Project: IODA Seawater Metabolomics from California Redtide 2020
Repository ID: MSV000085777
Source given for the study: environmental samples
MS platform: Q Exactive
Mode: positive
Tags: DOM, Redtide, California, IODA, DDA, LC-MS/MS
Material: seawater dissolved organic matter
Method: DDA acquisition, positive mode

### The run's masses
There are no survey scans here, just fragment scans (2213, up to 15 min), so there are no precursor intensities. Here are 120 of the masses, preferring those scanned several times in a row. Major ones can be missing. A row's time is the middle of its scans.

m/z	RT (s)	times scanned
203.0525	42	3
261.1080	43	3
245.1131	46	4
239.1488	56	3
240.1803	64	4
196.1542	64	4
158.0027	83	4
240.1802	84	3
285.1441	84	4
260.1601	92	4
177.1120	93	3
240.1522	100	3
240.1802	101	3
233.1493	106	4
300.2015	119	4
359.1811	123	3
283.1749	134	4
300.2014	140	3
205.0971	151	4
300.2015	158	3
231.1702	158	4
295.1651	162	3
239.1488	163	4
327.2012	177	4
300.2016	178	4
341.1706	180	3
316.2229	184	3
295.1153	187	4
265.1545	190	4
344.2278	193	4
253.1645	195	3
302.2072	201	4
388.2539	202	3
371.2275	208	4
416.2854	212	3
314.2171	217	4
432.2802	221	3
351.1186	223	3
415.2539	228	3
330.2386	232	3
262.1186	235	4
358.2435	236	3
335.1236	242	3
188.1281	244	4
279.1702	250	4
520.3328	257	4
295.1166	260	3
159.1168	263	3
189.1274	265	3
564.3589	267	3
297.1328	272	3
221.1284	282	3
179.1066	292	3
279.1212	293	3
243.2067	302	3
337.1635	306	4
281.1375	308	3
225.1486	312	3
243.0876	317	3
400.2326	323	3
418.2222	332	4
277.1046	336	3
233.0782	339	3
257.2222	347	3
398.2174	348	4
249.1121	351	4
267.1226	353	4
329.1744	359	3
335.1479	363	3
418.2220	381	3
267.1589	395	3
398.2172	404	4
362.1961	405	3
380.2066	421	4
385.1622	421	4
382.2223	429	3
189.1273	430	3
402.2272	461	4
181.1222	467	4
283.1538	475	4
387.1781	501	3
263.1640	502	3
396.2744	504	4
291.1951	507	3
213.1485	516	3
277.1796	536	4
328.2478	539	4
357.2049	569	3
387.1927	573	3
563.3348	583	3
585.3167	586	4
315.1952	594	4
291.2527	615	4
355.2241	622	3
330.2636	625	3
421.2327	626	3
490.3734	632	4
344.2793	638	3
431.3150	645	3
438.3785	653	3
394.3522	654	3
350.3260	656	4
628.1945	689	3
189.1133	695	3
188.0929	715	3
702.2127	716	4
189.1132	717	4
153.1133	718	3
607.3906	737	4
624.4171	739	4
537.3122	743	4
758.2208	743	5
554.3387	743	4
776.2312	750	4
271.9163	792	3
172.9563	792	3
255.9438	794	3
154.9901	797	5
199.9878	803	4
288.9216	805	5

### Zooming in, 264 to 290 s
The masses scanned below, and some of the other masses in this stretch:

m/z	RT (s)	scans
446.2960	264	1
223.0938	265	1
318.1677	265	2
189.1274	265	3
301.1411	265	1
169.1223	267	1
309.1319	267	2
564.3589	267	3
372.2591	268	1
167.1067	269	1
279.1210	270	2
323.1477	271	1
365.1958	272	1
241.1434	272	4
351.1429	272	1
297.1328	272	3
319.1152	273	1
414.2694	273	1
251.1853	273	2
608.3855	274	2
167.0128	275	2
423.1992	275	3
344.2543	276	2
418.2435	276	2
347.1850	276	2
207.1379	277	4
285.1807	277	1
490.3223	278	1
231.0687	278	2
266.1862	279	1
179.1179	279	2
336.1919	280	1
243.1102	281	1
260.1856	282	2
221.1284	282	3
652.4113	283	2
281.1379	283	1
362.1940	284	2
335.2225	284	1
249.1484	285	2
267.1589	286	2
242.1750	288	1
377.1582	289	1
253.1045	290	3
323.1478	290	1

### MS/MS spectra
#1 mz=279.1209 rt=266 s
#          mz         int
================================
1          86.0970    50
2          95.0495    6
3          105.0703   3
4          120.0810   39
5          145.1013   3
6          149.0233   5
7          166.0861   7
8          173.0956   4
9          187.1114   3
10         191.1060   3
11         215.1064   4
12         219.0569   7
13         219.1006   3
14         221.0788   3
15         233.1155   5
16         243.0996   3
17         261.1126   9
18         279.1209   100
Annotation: Precursor loses CH2O2 to 233.1155. Fragments with one fitting formula: 120.0810 C8H10N+, 105.0703 C8H9+, 95.0495 C6H7O+, 86.0970 C5H12N+. Possible markers: 120.0810 (phenylalanine immonium), 86.0970 (leucine or isoleucine immonium). Formula: undetermined. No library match.

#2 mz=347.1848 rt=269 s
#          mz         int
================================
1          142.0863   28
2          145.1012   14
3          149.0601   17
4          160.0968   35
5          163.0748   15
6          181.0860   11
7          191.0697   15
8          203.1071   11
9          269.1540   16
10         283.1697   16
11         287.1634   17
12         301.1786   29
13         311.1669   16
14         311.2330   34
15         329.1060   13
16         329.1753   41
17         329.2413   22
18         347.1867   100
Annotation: Tentative composition C20H27O5+. Confidence 0.78.
Fragment ions:
  149.0601: C9H9O2+
  163.0748: C10H11O2+
  181.0860: C10H13O3+
  191.0697: C11H11O3+
  203.1071: C13H15O2+
  269.1540: C18H21O2+ loss of C2H6O3
  283.1697: C19H23O2+ loss of CH2O2 + H2O
  329.1753: C20H25O4+ loss of H2O
  347.1867: C20H27O5+ (precursor)

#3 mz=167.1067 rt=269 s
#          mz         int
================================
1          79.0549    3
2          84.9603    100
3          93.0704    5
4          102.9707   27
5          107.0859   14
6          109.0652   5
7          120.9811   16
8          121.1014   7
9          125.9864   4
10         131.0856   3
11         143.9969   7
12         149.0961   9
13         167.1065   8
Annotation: C10H15O2+; most likely C10H14O2 as [M+H]+. No structure assigned. Some main peaks are unassigned, so the spectrum may be mixed.

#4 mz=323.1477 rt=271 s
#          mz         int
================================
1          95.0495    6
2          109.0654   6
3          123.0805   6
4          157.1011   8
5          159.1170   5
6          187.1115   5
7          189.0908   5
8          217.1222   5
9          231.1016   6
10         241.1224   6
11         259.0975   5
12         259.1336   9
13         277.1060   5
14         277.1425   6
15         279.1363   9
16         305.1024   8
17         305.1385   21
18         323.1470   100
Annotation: Precursor loses H2O to 305.1385, CH2O2 to 277.1425, C2H6O to 277.1060, CH2O2 + H2O to 259.1336. Fragments with one fitting formula: 159.1170 C12H15+, 157.1011 C12H13+, 123.0805 C8H11O+, 109.0654 C7H9O+, 95.0495 C6H7O+. Formula: undetermined. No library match.

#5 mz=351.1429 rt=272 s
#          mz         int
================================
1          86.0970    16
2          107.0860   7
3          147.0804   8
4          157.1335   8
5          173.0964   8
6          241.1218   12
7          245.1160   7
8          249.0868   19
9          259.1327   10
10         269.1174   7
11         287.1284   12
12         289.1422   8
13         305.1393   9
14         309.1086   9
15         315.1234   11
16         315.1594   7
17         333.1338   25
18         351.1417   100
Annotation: Precursor loses H2O to 333.1338, 2 H2O to 315.1234, CH2O2 to 305.1393, CH2O2 + H2O to 287.1284. Fragments with one fitting formula: 107.0860 C8H11+, 86.0970 C5H12N+. Possible markers: 86.0970 (leucine or isoleucine immonium). Formula: undetermined. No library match.

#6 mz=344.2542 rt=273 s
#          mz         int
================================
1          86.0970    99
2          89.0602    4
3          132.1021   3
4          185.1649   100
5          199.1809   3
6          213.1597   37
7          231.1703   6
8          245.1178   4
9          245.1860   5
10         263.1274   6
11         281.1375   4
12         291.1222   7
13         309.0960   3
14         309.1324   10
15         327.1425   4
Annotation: Tentatively Val-Leu-Ile, CCC(C)C(NC(=O)C(CC(C)C)NC(=O)C(N)C(C)C)C(=O)O or a related isomer (C17H33N3O4, [M+H]+). Confidence 0.51. Likely class: Polypeptides.
Fragment ions:
  86.0970: C5H12N+
  185.1649: C10H21N2O+
  213.1597: C11H21N2O2+
  231.1703: C11H23N2O3+
  245.1860: C12H25N2O3+ loss of C5H9NO

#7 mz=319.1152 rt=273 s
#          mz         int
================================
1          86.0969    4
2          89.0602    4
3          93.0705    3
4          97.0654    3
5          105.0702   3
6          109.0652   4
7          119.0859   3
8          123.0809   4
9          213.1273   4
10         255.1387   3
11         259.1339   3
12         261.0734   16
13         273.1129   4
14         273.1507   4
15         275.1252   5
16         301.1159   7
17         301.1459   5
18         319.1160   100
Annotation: Precursor loses CO2 to 275.1252. Fragments with one fitting formula: 123.0809 C8H11O+, 119.0859 C9H11+, 109.0652 C7H9O+, 105.0702 C8H9+, 97.0654 C6H9O+, 93.0705 C7H9+, 89.0602 C4H9O2+, 86.0969 C5H12N+. Possible markers: 89.0602 (polyethylene glycol unit), 86.0969 (leucine or isoleucine immonium). Formula: undetermined. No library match.

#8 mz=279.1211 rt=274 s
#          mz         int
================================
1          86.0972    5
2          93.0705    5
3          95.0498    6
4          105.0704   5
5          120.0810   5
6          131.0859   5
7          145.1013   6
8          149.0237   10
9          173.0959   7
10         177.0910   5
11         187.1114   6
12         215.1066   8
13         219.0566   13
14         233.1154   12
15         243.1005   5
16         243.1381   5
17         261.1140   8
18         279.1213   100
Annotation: Precursor loses 2 H2O to 243.1005, CH2O2 to 233.1154, CH2O2 + H2O to 215.1066. Fragments with one fitting formula: 131.0859 C10H11+, 120.0810 C8H10N+, 105.0704 C8H9+, 95.0498 C6H7O+, 93.0705 C7H9+, 86.0972 C5H12N+. Possible markers: 120.0810 (phenylalanine immonium), 86.0972 (leucine or isoleucine immonium). Formula: undetermined. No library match.

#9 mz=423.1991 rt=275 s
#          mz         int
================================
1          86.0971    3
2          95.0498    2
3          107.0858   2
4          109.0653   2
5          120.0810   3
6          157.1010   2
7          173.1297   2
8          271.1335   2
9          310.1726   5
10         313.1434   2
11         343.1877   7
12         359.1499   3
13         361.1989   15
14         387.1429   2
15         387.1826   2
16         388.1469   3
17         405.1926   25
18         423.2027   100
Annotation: Fragments with one fitting formula: 157.1010 C12H13+, 120.0810 C8H10N+, 109.0653 C7H9O+, 107.0858 C8H11+, 95.0498 C6H7O+, 86.0971 C5H12N+. Formula: undetermined. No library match.

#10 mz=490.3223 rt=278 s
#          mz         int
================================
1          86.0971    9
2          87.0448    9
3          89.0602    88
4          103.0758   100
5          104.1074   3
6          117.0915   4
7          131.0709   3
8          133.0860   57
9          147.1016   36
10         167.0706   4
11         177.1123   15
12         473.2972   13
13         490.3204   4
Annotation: Likely COCCOCCOCCOCCOCCOCCOCCOCCOCCOCCO (C21H44O11, [M+NH4]+). Confidence 0.74. Likely class: Organooxygen compounds.
Chance of each structure for C21H44O11 [M+NH4]+:
  COCCOCCOCCOCCOCCOCCOCCOCCOCCOCCO: 0.74
  not listed: 0.26
Fragment ions:
  87.0448: C4H7O2+
  89.0602: C4H9O2+
  103.0758: C5H11O2+
  117.0915: C6H13O2+
  147.1016: C7H15O3+
  167.0706: C9H11O3+
  177.1123: C8H17O4+
  473.2972: C21H45O11+ loss of NH3
  490.3204: C21H48NO11+ (precursor)

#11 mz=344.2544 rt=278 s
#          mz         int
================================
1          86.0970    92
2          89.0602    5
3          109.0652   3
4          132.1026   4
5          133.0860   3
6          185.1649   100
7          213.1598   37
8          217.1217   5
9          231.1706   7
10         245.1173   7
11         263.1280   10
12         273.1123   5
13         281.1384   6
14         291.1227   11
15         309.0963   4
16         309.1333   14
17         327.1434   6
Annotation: Tentatively Val-Leu-Ile, CCC(C)C(NC(=O)C(CC(C)C)NC(=O)C(N)C(C)C)C(=O)O or a related isomer (C17H33N3O4, [M+H]+). Confidence 0.50. Likely class: Polypeptides.
Fragment ions:
  86.0970: C5H12N+
  185.1649: C10H21N2O+
  213.1598: C11H21N2O2+
  231.1706: C11H23N2O3+

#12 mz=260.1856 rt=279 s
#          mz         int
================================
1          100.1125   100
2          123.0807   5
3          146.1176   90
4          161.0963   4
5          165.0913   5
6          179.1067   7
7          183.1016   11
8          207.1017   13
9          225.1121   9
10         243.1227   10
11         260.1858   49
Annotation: Tentative composition C13H26NO4+. Confidence 0.82. Likely class: Carboxylic acids and derivatives.
Fragment ions:
  100.1125: C6H14N+
  123.0807: C8H11O+
  146.1176: C7H16NO2+
  161.0963: C11H13O+
  165.0913: C10H13O2+
  179.1067: C11H15O2+
  183.1016: C10H15O3+
  260.1858: C13H26NO4+ (precursor)

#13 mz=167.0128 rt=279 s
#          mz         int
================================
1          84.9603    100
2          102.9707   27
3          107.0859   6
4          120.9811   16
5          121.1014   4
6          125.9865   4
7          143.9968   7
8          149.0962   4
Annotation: Likely inorganic or metal-containing ion. Confidence 0.80.

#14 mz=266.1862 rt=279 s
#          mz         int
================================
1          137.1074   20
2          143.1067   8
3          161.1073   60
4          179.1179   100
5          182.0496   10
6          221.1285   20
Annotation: Precursor loses C2H7N to 221.1285. Tentative formulas, best first: C14H24N3O2+ 0.90. If right, neutral C14H23N3O2, [M+H]+. Assuming C14H24N3O2+: assigned ions: 221.1285 C12H17N2O2+, 179.1179 C10H15N2O+, 161.1073 C10H13N2+, 143.1067 C8H15O2+, 137.1074 C8H13N2+. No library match.

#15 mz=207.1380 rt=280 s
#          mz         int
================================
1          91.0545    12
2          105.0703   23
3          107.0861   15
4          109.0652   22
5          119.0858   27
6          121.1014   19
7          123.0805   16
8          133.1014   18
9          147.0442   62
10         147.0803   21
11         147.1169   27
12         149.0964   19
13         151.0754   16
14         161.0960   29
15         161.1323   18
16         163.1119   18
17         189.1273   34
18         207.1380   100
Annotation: Composition C13H19O2+; not identified further. Confidence 1.00.
Fragment ions:
  91.0545: C7H7+
  105.0703: C8H9+
  107.0861: C8H11+
  109.0652: C7H9O+ loss of C6H10O
  119.0858: C9H11+ loss of C4H8O2
  123.0805: C8H11O+ loss of C5H8O
  147.0803: C10H11O+ loss of C3H8O
  147.1169: C11H15+ loss of C2H4O2
  149.0964: C10H13O+ loss of C3H6O
  151.0754: C9H11O2+ loss of C4H8
  161.0960: C11H13O+ loss of C2H6O
  161.1323: C12H17+ loss of CH2O2
  163.1119: C11H15O+ loss of C2H4O
  189.1273: C13H17O+ loss of H2O
  207.1380: C13H19O2+ (precursor)

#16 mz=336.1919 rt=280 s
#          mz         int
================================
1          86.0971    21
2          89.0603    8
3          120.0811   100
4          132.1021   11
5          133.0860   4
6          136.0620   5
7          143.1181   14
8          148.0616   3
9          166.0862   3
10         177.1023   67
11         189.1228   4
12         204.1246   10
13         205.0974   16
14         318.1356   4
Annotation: Tentatively Gly-Leu-Phe, CC(C)CC(NC(=O)CN)C(=O)NC(Cc1ccccc1)C(=O)O or a related isomer (C17H25N3O4, [M+H]+). Confidence 0.51.
Chance of each structure for C17H25N3O4 [M+H]+:
  Gly-Leu-Phe, CC(C)CC(NC(=O)CN)C(=O)NC(Cc1ccccc1)C(=O)O: 0.29
  Gly-Phe-Leu, CC(C)CC(NC(=O)C(Cc1ccccc1)NC(=O)CN)C(=O)O: 0.05
  Gly-Phe-Ile, CCC(C)C(NC(=O)C(Cc1ccccc1)NC(=O)CN)C(=O)O: 0.05
  Gly-Ile-Phe, CCC(C)C(NC(=O)CN)C(=O)NC(Cc1ccccc1)C(=O)O: 0.05
  not listed: 0.56
Fragment ions:
  86.0971: C5H12N+
  120.0811: C8H10N+
  132.1021: C6H14NO2+
  143.1181: C7H15N2O+
  177.1023: C10H13N2O+
  205.0974: C11H13N2O2+

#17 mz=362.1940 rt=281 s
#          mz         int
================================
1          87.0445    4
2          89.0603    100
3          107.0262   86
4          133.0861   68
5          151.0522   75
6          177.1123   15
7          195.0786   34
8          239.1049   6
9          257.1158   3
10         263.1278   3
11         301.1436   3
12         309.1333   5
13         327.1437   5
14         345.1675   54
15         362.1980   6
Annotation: Tentatively OCCOCCOCCOCCOCCOCCOCCCl (C14H29ClO7, [M+NH4]+). Confidence 0.62. Likely class: Organooxygen compounds.
Chance of each structure for C14H29ClO7 [M+NH4]+:
  OCCOCCOCCOCCOCCOCCOCCCl: 0.62
  not listed: 0.38
Fragment ions:
  87.0445: C4H7O2+
  89.0603: C4H9O2+
  107.0262: C4H8ClO+
  151.0522: C6H12ClO2+
  177.1123: C8H17O4+
  195.0786: C8H16ClO3+
  345.1675: C14H30ClO7+ loss of NH3
  362.1980: C14H33ClNO7+ (precursor)

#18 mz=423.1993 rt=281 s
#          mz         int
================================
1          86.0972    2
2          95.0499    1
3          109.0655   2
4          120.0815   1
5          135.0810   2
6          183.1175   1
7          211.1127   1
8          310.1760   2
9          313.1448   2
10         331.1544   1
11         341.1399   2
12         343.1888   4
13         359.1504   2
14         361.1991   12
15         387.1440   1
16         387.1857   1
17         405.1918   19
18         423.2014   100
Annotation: Tentative composition C20H32NaO8+. This scan alone may not settle the call.

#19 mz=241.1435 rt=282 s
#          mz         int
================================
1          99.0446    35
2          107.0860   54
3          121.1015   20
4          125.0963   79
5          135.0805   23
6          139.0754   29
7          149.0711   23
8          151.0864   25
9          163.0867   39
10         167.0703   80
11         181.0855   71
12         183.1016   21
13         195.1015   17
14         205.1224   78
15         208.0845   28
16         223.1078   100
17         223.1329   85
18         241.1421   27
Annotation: C13H21O4+; most likely C13H20O4 as [M+H]+. No structure assigned. Confidence 0.77.
Fragment ions:
  99.0446: C5H7O2+
  107.0860: C8H11+
  125.0963: C8H13O+
  135.0805: C9H11O+
  139.0754: C8H11O2+
  167.0703: C9H11O3+ loss of C4H10O
  181.0855: C10H13O3+ loss of C3H8O
  183.1016: C10H15O3+ loss of C3H6O
  195.1015: C11H15O3+ loss of C2H6O
  205.1224: C13H17O2+ loss of 2 H2O
  223.1329: C13H19O3+ loss of H2O
  241.1421: C13H21O4+ (precursor)

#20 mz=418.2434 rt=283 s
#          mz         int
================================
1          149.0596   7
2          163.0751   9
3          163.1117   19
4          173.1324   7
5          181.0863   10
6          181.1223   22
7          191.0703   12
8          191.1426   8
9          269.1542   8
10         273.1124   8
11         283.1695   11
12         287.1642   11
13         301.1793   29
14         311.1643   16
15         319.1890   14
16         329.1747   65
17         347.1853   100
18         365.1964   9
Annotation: Tentative composition C20H36NO8+. Confidence 0.62.
Fragment ions:
  149.0596: C9H9O2+
  163.0751: C10H11O2+
  163.1117: C11H15O+
  173.1324: C13H17+
  181.0863: C10H13O3+
  181.1223: C11H17O2+
  191.0703: C11H11O3+
  191.1426: C13H19O+
  269.1542: C18H21O2+
  283.1695: C19H23O2+
  287.1642: C18H23O3+
  329.1747: C20H25O4+
  347.1853: C20H27O5+
  365.1964: C20H29O6+ loss of 2 H2O + NH3

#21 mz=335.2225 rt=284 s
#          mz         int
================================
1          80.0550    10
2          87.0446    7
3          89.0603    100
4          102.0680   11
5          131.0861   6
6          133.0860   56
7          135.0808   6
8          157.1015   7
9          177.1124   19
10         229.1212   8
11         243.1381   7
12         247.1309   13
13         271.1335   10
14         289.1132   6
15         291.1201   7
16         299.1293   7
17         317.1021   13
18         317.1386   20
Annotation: C20H31O4+; most likely C20H30O4 as [M+H]+. No structure assigned. Confidence 0.76.
Fragment ions:
  87.0446: C4H7O2+
  131.0861: C10H11+
  135.0808: C9H11O+
  157.1015: C12H13+

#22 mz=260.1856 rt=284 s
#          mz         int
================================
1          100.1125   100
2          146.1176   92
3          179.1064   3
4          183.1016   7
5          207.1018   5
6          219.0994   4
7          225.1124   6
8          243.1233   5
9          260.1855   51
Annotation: Tentative composition C13H26NO4+. Confidence 0.82. Likely class: Carboxylic acids and derivatives.
Fragment ions:
  100.1125: C6H14N+
  146.1176: C7H16NO2+
  183.1016: C10H15O3+
  260.1855: C13H26NO4+ (precursor)

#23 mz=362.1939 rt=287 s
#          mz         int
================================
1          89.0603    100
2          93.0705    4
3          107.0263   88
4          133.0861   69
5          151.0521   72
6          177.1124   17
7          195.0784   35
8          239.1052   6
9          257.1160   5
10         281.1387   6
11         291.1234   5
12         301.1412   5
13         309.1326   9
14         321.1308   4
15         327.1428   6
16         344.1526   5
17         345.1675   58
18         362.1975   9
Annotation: Tentatively OCCOCCOCCOCCOCCOCCOCCCl (C14H29ClO7, [M+NH4]+). Confidence 0.61. Likely class: Organooxygen compounds.
Chance of each structure for C14H29ClO7 [M+NH4]+:
  OCCOCCOCCOCCOCCOCCOCCCl: 0.61
  not listed: 0.39
Fragment ions:
  89.0603: C4H9O2+
  93.0705: C7H9+
  107.0263: C4H8ClO+
  151.0521: C6H12ClO2+
  177.1124: C8H17O4+
  195.0784: C8H16ClO3+
  257.1160: C10H22ClO5+
  301.1412: C12H26ClO6+ loss of C2H7NO
  345.1675: C14H30ClO7+ loss of NH3
  362.1975: C14H33ClNO7+ (precursor)

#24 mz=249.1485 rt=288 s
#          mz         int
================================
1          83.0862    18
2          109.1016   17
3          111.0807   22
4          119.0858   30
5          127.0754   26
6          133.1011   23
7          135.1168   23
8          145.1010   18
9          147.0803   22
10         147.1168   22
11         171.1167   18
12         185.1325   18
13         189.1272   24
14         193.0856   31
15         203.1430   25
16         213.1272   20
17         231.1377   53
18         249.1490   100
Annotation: C15H21O3+; most likely C15H20O3 as [M+H]+. No structure assigned. Confidence 0.81. Likely class: Prenol lipids.
Fragment ions:
  83.0862: C6H11+
  109.1016: C8H13+
  111.0807: C7H11O+
  119.0858: C9H11+
  127.0754: C7H11O2+
  135.1168: C10H15+
  147.0803: C10H11O+
  147.1168: C11H15+
  171.1167: C13H15+ loss of C2H6O3
  185.1325: C14H17+ loss of CH2O2 + H2O
  189.1272: C13H17O+ loss of C2H4O2
  193.0856: C11H13O3+ loss of C4H8
  203.1430: C14H19O+ loss of CH2O2
  213.1272: C15H17O+ loss of 2 H2O
  231.1377: C15H19O2+ loss of H2O
  249.1490: C15H21O3+ (precursor)

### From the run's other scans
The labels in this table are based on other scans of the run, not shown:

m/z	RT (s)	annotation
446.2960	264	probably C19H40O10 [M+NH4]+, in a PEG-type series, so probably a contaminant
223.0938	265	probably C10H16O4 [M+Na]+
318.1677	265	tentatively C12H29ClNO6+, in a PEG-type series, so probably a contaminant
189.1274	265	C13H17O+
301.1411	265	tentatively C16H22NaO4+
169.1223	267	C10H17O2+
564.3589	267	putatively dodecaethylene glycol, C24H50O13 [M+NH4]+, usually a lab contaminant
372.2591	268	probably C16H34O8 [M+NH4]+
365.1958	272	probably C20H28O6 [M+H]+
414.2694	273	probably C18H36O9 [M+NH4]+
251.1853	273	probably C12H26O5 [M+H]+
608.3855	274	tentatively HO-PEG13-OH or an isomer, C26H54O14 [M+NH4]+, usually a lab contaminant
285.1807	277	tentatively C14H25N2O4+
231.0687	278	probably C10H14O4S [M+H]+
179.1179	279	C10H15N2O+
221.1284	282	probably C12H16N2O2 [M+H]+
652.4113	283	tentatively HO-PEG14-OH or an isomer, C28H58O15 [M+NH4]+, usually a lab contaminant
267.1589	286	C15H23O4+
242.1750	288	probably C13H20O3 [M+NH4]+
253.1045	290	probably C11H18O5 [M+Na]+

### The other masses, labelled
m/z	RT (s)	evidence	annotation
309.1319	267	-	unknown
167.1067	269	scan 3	probably C10H14O2 [M+H]+ (the spectrum may be mixed)
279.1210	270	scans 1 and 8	unknown
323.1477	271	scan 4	unknown
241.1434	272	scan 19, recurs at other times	probably C13H20O4 [M+H]+ (perhaps background, or a peak's tail)
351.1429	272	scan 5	unknown
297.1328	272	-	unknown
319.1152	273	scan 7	unknown
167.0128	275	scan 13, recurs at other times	probably an inorganic or metal-containing ion (perhaps background, or a peak's tail)
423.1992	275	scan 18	tentatively C20H32NaO8+
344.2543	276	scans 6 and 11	tentatively Val-Leu-Ile or an isomer, C17H33N3O4 [M+H]+
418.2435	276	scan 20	tentatively C20H36NO8+
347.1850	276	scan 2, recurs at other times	tentatively C20H27O5+ (perhaps background, or a peak's tail)
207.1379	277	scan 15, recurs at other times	C13H19O2+ (perhaps background, or a peak's tail)
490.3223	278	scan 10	likely COCCOCCOCCOCCOCCOCCOCCOCCOCCOCCO, C21H44O11 [M+NH4]+, usually a lab contaminant
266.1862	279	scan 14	unknown
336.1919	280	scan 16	tentatively Gly-Leu-Phe or an isomer, C17H25N3O4 [M+H]+
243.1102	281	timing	probably [M+Na]+ of the molecule that gives 221.1284 (C12H16N2O2)
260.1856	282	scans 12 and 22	tentatively C13H26NO4+
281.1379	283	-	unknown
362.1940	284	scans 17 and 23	tentatively OCCOCCOCCOCCOCCOCCOCCCl, C14H29ClO7 [M+NH4]+, usually a lab contaminant
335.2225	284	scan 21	probably C20H30O4 [M+H]+
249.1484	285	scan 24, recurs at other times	probably C15H20O3 [M+H]+ (perhaps background, or a peak's tail)
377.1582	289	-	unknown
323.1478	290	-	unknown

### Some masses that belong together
- At 282 s, 2 masses probably come from one molecule, C12H16N2O2: 221.1284 [M+H]+ and 243.1102 [M+Na]+.